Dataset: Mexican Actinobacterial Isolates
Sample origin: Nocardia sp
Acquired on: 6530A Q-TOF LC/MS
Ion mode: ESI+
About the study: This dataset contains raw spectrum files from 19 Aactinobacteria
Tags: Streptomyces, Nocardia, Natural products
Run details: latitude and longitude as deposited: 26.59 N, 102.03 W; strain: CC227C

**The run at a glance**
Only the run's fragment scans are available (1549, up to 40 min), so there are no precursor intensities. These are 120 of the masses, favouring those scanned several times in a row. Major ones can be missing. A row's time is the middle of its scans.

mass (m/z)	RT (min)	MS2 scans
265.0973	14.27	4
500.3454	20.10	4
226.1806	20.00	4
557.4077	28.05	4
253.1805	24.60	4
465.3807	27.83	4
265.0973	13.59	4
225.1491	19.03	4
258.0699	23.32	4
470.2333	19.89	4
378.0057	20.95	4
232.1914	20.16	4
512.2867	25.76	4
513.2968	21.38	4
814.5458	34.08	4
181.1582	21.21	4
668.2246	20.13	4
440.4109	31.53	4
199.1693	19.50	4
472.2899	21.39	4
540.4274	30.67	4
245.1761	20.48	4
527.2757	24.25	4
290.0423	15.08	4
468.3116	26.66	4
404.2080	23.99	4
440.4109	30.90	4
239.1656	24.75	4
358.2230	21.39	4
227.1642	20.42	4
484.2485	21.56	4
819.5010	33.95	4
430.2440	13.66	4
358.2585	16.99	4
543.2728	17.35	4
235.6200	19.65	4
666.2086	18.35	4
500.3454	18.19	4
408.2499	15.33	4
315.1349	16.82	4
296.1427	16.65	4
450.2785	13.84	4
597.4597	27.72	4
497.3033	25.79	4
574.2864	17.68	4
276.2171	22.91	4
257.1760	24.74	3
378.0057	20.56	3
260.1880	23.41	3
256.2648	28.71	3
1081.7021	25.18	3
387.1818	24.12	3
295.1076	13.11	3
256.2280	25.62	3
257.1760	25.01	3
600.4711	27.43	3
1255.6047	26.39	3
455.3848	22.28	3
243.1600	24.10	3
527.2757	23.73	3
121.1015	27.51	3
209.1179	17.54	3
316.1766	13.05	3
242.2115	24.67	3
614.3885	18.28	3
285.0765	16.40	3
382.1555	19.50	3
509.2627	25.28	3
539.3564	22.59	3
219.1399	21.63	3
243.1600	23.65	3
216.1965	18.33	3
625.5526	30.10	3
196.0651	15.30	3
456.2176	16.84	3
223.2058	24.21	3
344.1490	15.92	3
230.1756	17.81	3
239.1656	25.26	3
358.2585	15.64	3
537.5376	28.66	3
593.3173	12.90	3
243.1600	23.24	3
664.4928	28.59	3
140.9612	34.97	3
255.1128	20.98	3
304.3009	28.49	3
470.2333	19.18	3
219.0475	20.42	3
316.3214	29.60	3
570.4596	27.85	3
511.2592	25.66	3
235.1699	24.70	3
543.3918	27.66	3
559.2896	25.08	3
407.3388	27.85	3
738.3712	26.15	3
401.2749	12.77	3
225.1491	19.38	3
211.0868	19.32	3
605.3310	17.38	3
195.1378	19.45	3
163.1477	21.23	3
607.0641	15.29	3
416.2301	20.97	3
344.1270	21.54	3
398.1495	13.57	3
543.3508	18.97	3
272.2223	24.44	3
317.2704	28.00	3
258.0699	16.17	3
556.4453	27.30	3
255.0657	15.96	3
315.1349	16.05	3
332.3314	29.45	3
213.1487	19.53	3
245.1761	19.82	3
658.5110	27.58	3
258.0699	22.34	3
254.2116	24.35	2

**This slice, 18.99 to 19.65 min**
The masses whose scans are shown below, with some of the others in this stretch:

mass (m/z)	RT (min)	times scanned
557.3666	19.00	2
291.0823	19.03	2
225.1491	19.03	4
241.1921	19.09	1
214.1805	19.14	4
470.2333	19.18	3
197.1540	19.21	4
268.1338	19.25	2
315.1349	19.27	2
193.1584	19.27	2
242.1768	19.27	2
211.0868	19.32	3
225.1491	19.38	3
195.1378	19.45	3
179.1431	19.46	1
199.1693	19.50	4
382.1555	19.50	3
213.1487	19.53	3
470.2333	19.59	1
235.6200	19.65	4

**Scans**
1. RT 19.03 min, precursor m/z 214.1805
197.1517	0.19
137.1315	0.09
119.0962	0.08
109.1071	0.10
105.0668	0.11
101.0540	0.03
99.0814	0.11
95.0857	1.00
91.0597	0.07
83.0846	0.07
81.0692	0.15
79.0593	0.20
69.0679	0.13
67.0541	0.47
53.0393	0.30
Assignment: The ion is C12H24NO2+.
Peak assignments:
  53.0393 C4H5+
  67.0541 C5H7+
  69.0679 C5H9+
  81.0692 C6H9+
  83.0846 C6H11+
  95.0857 C7H11+
  99.0814 C6H11O+
  137.1315 C10H17+
  197.1517 C12H21O2+

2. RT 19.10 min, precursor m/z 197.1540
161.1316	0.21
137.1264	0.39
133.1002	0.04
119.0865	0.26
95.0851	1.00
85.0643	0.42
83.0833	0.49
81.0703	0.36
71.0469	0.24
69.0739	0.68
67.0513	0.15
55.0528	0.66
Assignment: The ion is C12H21O2+.
Peak assignments:
  55.0528 C4H7+
  81.0703 C6H9+
  85.0643 C5H9O+
  95.0851 C7H11+
  119.0865 C9H11+
  133.1002 C10H13+
  161.1316 C12H17+

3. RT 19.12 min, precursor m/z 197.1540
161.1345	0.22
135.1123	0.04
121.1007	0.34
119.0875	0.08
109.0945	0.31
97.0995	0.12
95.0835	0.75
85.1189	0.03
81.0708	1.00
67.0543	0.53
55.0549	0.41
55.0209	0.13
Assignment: The ion is C12H21O2+.
Peak assignments:
  55.0549 C4H7+
  67.0543 C5H7+
  81.0708 C6H9+
  95.0835 C7H11+
  97.0995 C7H13+
  121.1007 C9H13+

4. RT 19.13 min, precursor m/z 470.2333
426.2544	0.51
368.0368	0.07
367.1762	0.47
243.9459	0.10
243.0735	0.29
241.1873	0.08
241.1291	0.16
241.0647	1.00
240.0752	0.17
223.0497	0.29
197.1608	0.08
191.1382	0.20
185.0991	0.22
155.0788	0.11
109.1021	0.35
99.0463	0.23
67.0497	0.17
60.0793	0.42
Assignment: Small ions: 109.1021 C8H13+, 60.0793 C3H10N+.

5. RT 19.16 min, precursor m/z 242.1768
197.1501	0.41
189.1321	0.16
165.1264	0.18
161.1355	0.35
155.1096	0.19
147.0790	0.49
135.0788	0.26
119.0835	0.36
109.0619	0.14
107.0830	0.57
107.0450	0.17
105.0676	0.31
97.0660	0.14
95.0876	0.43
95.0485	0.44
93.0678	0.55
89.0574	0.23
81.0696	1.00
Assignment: The ion is C13H24NO3+. Much of the strong signal is not assigned to this ion.

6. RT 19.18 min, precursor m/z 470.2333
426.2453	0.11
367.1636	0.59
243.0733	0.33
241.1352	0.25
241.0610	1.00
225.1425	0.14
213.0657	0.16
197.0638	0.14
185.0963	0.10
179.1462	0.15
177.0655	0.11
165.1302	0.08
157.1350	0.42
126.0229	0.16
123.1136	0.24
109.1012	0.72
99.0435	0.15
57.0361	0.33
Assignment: Losses from the precursor: CO2 to 426.2453. Small ions: 157.1350 C8H17N2O+.

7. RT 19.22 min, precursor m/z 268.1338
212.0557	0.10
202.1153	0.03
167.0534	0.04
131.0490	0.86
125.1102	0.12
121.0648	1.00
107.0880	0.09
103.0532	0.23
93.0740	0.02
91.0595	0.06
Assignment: The ion is C17H18NO2+. Class: Cinnamic acids and derivatives.
Peak assignments:
  103.0532 C8H7+
  121.0648 C8H9O+
  131.0490 C9H7O+

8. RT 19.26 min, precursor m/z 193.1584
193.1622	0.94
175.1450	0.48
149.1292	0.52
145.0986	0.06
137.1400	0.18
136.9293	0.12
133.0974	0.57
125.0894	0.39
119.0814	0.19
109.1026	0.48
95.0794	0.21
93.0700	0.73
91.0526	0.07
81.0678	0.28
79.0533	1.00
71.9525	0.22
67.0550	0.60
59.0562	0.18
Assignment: Ranked ion formulas (unconfirmed): C13H21O+ 0.82. If C13H21O+: peaks explained: 109.1026 C8H13+, 93.0700 C7H9+, 91.0526 C7H7+, 79.0533 C6H7+, 67.0550 C5H7+.

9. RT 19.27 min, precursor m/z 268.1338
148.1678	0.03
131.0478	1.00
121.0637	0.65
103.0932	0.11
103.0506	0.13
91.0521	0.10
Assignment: The ion is C17H18NO2+. Class: Cinnamic acids and derivatives.
Peak assignments:
  121.0637 C8H9O+
  131.0478 C9H7O+

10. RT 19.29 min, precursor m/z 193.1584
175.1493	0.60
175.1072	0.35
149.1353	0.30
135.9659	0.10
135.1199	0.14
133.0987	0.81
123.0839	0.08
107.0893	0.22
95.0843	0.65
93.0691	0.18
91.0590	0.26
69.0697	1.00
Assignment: Ion C13H21O+, likely [M+H]+ of C13H20O; structure open.
Peak assignments:
  69.0697 C5H9+
  93.0691 C7H9+
  95.0843 C7H11+
  175.1493 C13H19+
Possible structures for C13H20O [M+H]+ (probability):
  CC(=O)CCC1=C(C)C=CCC1(C)C: 0.38
  Edulan II, CC1CC=C2C(C)(C)CC=CC2(C)O1: 0.10
  CC=CC=C1C2(C)CCC(O2)C1(C)C: 0.08
  something else: 0.44

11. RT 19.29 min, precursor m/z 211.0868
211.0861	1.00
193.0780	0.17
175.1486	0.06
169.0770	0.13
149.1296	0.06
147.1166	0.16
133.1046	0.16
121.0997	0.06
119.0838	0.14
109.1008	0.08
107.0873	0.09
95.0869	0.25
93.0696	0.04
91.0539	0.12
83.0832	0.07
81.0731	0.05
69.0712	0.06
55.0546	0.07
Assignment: Ion C13H11N2O+, likely [M+H]+ of C13H10N2O; structure open.

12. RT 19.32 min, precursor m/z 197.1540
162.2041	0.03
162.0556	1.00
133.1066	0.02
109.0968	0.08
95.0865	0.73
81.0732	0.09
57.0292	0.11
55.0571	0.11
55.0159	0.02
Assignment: Ion C12H21O2+, likely [M+H]+ of C12H20O2; structure open. Much of the strong signal is not assigned to this ion.

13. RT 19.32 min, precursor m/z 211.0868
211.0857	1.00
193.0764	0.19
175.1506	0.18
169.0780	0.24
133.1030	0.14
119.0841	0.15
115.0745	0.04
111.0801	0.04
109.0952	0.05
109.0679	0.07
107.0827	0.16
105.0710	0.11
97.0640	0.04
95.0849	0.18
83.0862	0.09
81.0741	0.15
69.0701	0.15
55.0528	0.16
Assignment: The ion is C13H11N2O+. A better scan would help confirm this.

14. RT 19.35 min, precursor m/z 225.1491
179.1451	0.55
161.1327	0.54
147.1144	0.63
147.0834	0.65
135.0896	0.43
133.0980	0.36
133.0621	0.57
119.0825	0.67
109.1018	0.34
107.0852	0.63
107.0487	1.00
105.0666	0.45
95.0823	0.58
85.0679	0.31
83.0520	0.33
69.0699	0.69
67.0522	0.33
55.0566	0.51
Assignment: Ion C13H21O3+, likely [M+H]+ of C13H20O3; structure open. Much of the strong signal is not assigned to this ion.

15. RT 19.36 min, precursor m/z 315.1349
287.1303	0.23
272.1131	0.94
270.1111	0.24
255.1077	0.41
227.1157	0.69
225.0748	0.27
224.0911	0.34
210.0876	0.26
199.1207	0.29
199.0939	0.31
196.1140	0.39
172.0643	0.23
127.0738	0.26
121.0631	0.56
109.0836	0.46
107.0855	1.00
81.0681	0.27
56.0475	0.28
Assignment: Losses from the precursor: CH3NO to 270.1111. Small ions: 56.0475 C3H6N+.

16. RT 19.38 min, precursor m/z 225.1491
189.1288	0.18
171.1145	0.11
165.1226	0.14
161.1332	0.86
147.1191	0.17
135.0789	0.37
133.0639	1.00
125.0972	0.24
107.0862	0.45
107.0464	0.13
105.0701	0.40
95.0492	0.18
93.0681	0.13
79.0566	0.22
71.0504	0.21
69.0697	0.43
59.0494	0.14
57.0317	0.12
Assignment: Ion C13H21O3+, likely [M+H]+ of C13H20O3; structure open.
Peak assignments:
  57.0317 C3H5O+
  59.0494 C3H7O+
  69.0697 C5H9+
  71.0504 C4H7O+
  93.0681 C7H9+
  95.0492 C6H7O+
  105.0701 C8H9+
  107.0862 C8H11+
  125.0972 C8H13O+
  135.0789 C9H11O+
  161.1332 C12H17+
  171.1145 C13H15+
  189.1288 C13H17O+

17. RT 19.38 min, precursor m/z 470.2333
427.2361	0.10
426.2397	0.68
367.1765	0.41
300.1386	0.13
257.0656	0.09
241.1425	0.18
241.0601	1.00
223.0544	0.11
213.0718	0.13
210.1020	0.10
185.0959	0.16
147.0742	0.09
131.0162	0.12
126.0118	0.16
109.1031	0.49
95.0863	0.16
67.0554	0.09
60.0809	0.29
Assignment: Losses from the precursor: CO2 to 426.2397. Small ions: 147.0742 C5H11N2O3+, 95.0863 C7H11+, 67.0554 C5H7+, 60.0809 C3H10N+.

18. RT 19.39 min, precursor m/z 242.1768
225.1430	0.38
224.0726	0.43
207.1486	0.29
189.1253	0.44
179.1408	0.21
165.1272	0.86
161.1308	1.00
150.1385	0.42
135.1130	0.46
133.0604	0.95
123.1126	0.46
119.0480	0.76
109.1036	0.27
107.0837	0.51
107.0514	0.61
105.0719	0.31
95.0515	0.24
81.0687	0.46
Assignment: Tentative composition C13H24NO3+.
Peak assignments:
  81.0687 C6H9+
  107.0837 C8H11+
  119.0480 C8H7O+
  161.1308 C12H17+
  165.1272 C11H17O+
  179.1408 C12H19O+
  189.1253 C13H17O+

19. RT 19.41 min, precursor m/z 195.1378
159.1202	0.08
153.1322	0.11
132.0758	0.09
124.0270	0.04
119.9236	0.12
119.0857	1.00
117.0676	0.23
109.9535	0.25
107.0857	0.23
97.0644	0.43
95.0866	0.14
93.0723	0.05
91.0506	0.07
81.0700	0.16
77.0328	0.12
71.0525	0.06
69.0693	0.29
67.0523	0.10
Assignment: The ion is C12H19O2+.
Peak assignments:
  67.0523 C5H7+
  69.0693 C5H9+
  81.0700 C6H9+
  95.0866 C7H11+
  97.0644 C6H9O+
  107.0857 C8H11+
  119.0857 C9H11+
Possible structures for C12H18O2 [M+H]+ (probability):
  Cnidilide, CCCCC1OC(=O)C2C=CCCC12: 0.18
  C=C(C)C1CC=C(C)C(OC(C)=O)C1: 0.11
  3-hydroxy-3a,8-dimethyl-1,2,3,4,5,7-hexahydroazulen-6-one, CC1=C2CCC(O)C2(C)CCC(=O)C1: 0.06
  3-ethylidene-2-methyl-2-(3-oxobutyl)cyclopentan-1-one, CC=C1CCC(=O)C1(C)CCC(C)=O: 0.05
  Teuhetenone A, CC1(O)CCCC2(C)CCC(=O)C=C12: 0.04
  something else: 0.56

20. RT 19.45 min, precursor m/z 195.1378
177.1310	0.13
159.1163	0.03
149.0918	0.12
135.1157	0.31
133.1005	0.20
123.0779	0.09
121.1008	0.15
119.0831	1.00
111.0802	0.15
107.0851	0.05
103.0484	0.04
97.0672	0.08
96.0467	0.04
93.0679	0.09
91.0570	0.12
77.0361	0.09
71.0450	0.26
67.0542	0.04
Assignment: Ion C12H19O2+, likely [M+H]+ of C12H18O2; structure open. Much of the strong signal is not assigned to this ion.

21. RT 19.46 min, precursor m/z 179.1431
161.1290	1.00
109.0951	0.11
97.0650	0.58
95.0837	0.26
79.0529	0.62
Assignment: Ion C12H19O+, likely [M+H]+ of C12H18O; structure open.
Peak assignments:
  79.0529 C6H7+
  95.0837 C7H11+
  97.0650 C6H9O+
Possible structures for C12H18O [M+H]+ (probability):
  Bicyclo[4.3.0]nonan-2-one, 8-isopropylidene-, CC(C)=C1CC2CCCC(=O)C2C1: 0.28
  2-(cyclohexen-1-yl)cyclohexan-1-one, O=C1CCCCC1C1=CCCCC1: 0.10
  tetracyclo[6.2.1.12,5.01,6]dodecan-10-ol, OC1CC2CC3C4CCC(C4)C13C2: 0.09
  something else: 0.53

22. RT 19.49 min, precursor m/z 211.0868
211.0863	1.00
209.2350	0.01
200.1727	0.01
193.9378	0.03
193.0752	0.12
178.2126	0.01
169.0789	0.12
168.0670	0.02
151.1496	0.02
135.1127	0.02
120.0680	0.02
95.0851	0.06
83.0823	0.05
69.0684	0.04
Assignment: Ion C13H11N2O+, likely [M+H]+ of C13H10N2O; structure open.

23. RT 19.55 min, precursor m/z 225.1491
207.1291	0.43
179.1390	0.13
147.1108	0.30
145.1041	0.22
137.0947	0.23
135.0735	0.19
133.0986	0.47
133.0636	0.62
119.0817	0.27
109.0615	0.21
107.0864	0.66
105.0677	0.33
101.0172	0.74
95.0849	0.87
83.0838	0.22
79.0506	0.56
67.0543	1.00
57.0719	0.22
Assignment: Ion C13H21O3+, likely [M+H]+ of C13H20O3; structure open. Much of the strong signal is not assigned to this ion.

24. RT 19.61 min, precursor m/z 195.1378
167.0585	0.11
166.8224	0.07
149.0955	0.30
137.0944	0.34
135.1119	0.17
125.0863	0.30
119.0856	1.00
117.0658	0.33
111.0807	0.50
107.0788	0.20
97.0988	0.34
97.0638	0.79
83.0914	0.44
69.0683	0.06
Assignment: Tentative composition C12H19O2+.
Peak assignments:
  69.0683 C5H9+
  97.0638 C6H9O+
  111.0807 C7H11O+
  119.0856 C9H11+
  137.0944 C9H13O+
  149.0955 C10H13O+
Possible structures for C12H18O2 [M+H]+ (probability):
  Teuhetenone A, CC1(O)CCCC2(C)CCC(=O)C=C12: 0.18
  CC1CCC(O)C2=CC(=O)CCC21C: 0.05
  CC1CCC(O)C2(C)CCC(=O)C=C12: 0.04
  something else: 0.73

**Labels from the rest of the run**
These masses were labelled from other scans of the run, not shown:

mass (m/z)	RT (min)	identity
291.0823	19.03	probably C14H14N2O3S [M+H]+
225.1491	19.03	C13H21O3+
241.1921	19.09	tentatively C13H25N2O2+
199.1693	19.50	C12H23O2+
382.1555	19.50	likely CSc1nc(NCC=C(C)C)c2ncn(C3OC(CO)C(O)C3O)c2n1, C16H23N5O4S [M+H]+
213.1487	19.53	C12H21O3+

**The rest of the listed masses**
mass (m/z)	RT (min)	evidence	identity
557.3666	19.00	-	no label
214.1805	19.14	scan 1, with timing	probably [M+NH4]+ of the molecule that gives 197.1540 (C12H20O2)
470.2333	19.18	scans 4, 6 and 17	no label
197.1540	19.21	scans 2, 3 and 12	probably C12H20O2 [M+H]+ (the spectrum may be mixed)
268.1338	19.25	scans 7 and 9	C17H18NO2+
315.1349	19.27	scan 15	no label
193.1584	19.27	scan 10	probably C13H20O [M+H]+
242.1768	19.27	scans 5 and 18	probably C13H24NO3+ (the spectrum may be mixed)
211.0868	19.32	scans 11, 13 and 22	probably C13H10N2O [M+H]+
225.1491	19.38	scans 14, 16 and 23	probably C13H20O3 [M+H]+ (the spectrum may be mixed)
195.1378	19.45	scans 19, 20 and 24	probably C12H18O2 [M+H]+ (the spectrum may be mixed)
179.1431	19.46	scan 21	probably C12H18O [M+H]+
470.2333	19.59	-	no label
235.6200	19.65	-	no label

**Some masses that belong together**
- At 19.21 min, 2 masses probably come from one molecule, C12H20O2: 197.1540 [M+H]+ and 214.1805 [M+NH4]+.